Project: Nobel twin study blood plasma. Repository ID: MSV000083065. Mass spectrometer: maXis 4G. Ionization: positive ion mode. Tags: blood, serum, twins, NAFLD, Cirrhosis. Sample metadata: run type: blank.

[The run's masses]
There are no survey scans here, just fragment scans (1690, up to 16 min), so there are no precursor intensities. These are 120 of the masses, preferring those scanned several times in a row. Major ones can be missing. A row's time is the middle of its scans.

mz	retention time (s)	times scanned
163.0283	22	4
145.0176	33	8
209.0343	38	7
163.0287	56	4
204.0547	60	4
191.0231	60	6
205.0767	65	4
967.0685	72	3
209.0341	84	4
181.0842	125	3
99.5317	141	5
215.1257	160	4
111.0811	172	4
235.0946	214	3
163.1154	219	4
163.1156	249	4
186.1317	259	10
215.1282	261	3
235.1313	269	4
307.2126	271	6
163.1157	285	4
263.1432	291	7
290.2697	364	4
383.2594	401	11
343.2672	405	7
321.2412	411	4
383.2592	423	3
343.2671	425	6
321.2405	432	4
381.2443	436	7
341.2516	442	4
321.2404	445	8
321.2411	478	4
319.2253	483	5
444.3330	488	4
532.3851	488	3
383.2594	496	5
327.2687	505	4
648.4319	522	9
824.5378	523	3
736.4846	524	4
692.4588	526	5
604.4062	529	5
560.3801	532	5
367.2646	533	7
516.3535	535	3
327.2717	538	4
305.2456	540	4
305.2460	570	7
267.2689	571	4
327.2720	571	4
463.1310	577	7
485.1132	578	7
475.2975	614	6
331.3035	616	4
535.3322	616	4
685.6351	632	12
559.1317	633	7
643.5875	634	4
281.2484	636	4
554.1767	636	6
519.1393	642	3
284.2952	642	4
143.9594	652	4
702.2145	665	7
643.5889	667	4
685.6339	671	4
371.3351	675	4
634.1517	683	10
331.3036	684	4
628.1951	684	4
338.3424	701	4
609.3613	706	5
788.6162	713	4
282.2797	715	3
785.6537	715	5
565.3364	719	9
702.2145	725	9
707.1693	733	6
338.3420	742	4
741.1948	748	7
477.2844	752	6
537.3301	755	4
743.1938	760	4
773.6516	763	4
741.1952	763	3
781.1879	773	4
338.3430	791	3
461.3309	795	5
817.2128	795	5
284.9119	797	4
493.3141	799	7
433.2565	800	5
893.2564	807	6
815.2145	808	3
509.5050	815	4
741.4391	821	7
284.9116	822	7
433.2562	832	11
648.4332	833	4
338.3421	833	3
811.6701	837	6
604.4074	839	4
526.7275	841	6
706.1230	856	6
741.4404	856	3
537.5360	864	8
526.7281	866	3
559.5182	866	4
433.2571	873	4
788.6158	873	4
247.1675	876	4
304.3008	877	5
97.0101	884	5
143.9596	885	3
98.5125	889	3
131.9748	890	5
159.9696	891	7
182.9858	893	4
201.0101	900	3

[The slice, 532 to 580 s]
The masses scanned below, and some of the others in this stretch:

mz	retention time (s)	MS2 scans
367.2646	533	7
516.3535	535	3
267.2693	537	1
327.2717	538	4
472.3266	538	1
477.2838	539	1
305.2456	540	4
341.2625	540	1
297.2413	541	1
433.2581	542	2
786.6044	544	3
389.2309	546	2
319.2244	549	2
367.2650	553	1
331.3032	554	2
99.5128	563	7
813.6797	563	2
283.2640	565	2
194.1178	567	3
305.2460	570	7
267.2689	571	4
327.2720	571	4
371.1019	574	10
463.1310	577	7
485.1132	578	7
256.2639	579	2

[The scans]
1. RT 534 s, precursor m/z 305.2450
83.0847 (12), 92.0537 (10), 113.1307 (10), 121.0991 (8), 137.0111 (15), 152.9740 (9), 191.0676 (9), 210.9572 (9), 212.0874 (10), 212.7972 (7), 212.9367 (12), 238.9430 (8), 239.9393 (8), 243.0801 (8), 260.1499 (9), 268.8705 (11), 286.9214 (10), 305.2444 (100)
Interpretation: Composition C18H34NaO2+; not identified further. This ion alone may not settle the call.

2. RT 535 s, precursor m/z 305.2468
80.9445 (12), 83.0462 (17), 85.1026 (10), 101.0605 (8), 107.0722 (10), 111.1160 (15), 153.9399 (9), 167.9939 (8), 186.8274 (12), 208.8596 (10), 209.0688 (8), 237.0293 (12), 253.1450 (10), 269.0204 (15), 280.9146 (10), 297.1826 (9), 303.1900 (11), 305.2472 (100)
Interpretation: Ion formula probably C20H33O2+.

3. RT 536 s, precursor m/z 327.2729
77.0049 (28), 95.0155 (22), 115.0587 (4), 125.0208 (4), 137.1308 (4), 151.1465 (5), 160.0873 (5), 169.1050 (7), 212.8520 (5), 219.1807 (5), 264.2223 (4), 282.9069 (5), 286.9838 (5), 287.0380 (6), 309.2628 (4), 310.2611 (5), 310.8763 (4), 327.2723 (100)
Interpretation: Precursor loses H2O to 309.2628.

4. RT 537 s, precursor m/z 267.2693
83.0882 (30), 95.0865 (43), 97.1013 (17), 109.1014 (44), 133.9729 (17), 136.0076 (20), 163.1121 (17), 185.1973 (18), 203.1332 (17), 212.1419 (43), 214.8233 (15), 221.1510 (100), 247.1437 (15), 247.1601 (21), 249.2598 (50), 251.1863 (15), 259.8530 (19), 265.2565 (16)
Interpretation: Composition C18H35O+; not identified further. This scan alone may not settle the call. Some main peaks are unassigned, so the spectrum may be mixed.

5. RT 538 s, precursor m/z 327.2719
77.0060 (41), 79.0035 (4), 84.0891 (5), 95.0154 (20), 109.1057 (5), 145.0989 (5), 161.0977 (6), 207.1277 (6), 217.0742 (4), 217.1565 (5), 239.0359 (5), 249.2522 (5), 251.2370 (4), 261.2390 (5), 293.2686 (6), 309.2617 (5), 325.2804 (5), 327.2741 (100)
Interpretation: Precursor loses H2O to 309.2617.

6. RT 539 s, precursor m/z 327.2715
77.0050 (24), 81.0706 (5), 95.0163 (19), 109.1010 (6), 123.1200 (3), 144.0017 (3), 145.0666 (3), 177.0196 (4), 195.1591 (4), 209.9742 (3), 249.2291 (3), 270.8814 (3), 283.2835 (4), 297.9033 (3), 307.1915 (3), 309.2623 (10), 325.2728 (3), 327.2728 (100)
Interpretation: Low-mass fragments fit 109.1010 C8H13+, 81.0706 C6H9+.

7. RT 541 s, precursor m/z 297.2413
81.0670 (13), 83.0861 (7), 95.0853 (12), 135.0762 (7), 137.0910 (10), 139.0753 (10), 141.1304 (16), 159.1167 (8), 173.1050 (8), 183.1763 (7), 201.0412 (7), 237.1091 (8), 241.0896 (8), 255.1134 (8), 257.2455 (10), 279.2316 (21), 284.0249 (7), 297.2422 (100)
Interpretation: Ion formula probably C18H33O3+.

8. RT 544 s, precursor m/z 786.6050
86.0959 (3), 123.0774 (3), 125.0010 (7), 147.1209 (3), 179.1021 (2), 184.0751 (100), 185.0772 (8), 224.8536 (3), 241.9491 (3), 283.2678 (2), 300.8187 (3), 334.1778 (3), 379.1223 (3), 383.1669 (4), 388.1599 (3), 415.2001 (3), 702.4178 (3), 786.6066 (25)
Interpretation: Ion formula probably C44H85NO8P+. Likely class: Glycerophospholipids.
Assigned peaks: m/z 786.6066 C44H85NO8P+ (precursor) | m/z 184.0751 C12H10NO+

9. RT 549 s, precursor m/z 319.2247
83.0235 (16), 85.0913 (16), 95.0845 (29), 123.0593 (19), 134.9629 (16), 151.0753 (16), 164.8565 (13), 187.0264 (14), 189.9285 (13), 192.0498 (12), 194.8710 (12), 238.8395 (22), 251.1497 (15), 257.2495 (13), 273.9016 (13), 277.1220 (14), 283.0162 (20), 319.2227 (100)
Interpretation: Composition C18H32NaO3+; not identified further. This ion alone may not settle the call. Some main peaks are unassigned, so the spectrum may be mixed.

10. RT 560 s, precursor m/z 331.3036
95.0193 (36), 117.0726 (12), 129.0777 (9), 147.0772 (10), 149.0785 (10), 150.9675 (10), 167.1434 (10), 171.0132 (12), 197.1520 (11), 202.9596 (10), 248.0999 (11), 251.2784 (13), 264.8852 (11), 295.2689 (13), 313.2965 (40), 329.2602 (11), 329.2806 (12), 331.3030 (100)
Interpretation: No confident match or formula.

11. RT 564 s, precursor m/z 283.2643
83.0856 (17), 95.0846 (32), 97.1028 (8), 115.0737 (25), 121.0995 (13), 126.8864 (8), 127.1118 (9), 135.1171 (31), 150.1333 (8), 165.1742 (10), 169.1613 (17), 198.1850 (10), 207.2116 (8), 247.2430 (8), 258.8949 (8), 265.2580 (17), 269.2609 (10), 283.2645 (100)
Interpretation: Ion formula probably C18H35O2+.

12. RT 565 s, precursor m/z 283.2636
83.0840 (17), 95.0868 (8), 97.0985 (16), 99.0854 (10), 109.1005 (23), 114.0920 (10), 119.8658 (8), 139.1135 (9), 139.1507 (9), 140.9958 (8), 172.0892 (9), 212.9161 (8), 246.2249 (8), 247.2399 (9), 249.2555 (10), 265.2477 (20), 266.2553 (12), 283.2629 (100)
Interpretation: Composition C18H35O2+; not identified further.

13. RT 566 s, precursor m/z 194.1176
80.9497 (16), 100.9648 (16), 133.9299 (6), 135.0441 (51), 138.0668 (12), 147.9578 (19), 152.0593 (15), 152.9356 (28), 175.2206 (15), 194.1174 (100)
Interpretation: Ion formula probably C11H16NO2+.

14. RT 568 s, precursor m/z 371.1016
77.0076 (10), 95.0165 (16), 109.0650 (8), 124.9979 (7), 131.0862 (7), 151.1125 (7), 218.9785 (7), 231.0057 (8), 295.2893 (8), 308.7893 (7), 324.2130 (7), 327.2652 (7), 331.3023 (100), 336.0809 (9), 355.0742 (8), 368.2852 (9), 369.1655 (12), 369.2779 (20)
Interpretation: Low-mass fragments fit 151.1125 C10H15O+, 131.0862 C10H11+, 109.0650 C7H9O+.

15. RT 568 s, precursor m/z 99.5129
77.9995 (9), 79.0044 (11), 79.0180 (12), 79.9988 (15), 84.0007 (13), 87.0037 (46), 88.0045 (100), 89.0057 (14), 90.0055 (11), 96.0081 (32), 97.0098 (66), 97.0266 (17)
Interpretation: Not annotated.

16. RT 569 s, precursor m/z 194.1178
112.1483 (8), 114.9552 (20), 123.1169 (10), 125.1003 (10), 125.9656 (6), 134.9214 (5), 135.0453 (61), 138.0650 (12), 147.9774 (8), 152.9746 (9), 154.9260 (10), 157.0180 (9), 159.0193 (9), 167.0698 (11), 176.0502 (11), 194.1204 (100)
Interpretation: Precursor loses C3H9N to 135.0453. Low-mass fragments fit 123.1169 C9H15+.

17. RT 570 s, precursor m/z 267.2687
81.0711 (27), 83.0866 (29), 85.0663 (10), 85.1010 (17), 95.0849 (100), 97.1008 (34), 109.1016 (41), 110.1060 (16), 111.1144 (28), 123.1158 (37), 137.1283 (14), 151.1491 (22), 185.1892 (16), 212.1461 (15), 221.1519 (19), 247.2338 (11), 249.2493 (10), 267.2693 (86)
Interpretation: Composition C18H35O+; not identified further.

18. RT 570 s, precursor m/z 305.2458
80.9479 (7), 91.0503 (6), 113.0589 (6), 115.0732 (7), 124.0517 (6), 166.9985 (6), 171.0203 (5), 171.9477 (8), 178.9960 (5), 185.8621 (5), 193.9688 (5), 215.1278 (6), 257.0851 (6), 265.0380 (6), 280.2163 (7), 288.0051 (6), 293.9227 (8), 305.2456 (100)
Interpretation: Composition C20H33O2+; not identified further. This scan alone may not settle the call.

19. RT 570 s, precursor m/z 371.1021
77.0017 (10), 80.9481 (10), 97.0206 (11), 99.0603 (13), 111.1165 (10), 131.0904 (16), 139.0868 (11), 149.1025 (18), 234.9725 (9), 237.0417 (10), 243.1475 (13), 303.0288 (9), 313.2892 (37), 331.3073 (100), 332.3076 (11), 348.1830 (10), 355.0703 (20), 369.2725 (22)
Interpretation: Reads as siloxane background ion. This scan alone may not settle the call.

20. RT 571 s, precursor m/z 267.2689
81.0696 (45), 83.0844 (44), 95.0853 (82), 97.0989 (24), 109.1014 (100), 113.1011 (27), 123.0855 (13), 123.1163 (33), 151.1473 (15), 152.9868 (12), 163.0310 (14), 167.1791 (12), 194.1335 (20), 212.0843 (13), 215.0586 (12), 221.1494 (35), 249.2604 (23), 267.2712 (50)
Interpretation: Composition C18H35O+; not identified further. This scan alone may not settle the call.
Assigned peaks: m/z 267.2712 C18H35O+ (precursor) | m/z 167.1791 C12H23+ | m/z 151.1473 C11H19+ | m/z 123.1163 C9H15+ | m/z 109.1014 C8H13+ | m/z 95.0853 C7H11+ | m/z 81.0696 C6H9+

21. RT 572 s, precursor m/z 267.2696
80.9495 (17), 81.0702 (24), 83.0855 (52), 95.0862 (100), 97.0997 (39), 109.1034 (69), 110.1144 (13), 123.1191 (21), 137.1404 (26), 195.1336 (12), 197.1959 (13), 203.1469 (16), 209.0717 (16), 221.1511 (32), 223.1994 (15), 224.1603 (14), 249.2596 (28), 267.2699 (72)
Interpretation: Ion formula probably C18H35O+. Some main peaks are unassigned, so the spectrum may be mixed.

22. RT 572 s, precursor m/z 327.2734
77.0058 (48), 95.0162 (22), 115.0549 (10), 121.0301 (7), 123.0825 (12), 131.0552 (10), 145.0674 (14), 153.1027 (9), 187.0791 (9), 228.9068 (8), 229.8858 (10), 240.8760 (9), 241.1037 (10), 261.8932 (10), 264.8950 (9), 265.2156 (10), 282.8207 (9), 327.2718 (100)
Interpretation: Low-mass fragments fit 115.0549 C9H7+.

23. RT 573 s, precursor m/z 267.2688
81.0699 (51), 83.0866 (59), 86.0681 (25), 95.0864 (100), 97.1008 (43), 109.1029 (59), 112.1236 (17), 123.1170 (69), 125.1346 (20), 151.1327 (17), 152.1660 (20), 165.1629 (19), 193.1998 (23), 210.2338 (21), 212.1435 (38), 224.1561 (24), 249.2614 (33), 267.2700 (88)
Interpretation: Low-mass fragments fit 165.1629 C12H21+, 123.1170 C9H15+, 97.1008 C7H13+, 95.0864 C7H11+, 81.0699 C6H9+.

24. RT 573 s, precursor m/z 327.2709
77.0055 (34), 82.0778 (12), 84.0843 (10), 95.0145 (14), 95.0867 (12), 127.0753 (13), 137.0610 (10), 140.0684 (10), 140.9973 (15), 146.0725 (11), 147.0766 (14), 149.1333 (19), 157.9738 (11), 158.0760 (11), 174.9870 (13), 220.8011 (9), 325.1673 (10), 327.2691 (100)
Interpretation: Low-mass fragments fit 149.1333 C11H17+.

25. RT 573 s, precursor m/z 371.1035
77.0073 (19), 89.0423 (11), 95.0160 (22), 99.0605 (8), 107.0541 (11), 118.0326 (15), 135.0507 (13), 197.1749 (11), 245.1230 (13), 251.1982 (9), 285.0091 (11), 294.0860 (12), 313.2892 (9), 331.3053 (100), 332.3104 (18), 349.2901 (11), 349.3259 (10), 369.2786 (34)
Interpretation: Reads as siloxane background ion. This scan alone may not settle the call.

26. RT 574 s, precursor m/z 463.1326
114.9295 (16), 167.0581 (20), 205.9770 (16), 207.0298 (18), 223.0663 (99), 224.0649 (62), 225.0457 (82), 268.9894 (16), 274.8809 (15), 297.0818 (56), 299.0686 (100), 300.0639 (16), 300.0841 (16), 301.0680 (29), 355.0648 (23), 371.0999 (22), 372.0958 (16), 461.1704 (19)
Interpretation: Reads as siloxane background ion.

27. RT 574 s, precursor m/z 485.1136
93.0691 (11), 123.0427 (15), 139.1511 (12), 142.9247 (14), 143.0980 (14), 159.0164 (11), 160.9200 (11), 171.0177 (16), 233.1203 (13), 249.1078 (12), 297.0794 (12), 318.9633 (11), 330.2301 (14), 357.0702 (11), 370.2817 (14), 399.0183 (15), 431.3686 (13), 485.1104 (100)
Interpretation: Ion formula probably C23H21F3N2NaO3S+. This ion alone may not settle the call.

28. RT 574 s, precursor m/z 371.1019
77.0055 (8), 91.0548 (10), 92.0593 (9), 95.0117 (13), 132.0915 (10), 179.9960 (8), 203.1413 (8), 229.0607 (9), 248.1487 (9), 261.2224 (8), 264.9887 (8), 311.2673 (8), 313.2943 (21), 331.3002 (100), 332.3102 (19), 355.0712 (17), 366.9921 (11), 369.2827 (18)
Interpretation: Reads as siloxane background ion. This scan alone may not settle the call.

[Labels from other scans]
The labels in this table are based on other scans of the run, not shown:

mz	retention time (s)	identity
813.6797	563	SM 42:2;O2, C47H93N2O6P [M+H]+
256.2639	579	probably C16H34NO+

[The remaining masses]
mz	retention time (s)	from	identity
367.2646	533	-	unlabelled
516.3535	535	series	likely an ethoxylated polymer, one of a series 44.026 Da apart in neutral mass
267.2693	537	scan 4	probably C18H35O+ (the spectrum may be mixed)
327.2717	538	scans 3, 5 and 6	unlabelled
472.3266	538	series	likely an ethoxylated polymer, one of a series 44.026 Da apart in neutral mass
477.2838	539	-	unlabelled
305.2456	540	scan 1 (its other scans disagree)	probably C18H34NaO2+
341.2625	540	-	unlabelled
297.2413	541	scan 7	tentatively C18H33O3+
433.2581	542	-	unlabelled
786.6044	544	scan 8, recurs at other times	tentatively C44H85NO8P+ (perhaps background, or a peak's tail)
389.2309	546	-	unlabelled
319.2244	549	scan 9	probably C18H32NaO3+ (the spectrum may be mixed)
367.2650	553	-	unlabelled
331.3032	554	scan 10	unlabelled
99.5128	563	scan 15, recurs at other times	unlabelled (perhaps background, or a peak's tail)
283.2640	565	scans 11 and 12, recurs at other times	tentatively C18H35O2+ (perhaps background, or a peak's tail)
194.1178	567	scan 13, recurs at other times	tentatively C11H16NO2+ (perhaps background, or a peak's tail)
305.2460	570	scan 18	probably C20H33O2+
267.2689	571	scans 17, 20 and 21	probably C18H35O+
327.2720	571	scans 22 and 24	unlabelled
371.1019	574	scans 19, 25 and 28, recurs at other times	probably a siloxane background ion (perhaps background, or a peak's tail)
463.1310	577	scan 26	probably a siloxane background ion
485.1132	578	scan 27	tentatively C23H21F3N2NaO3S+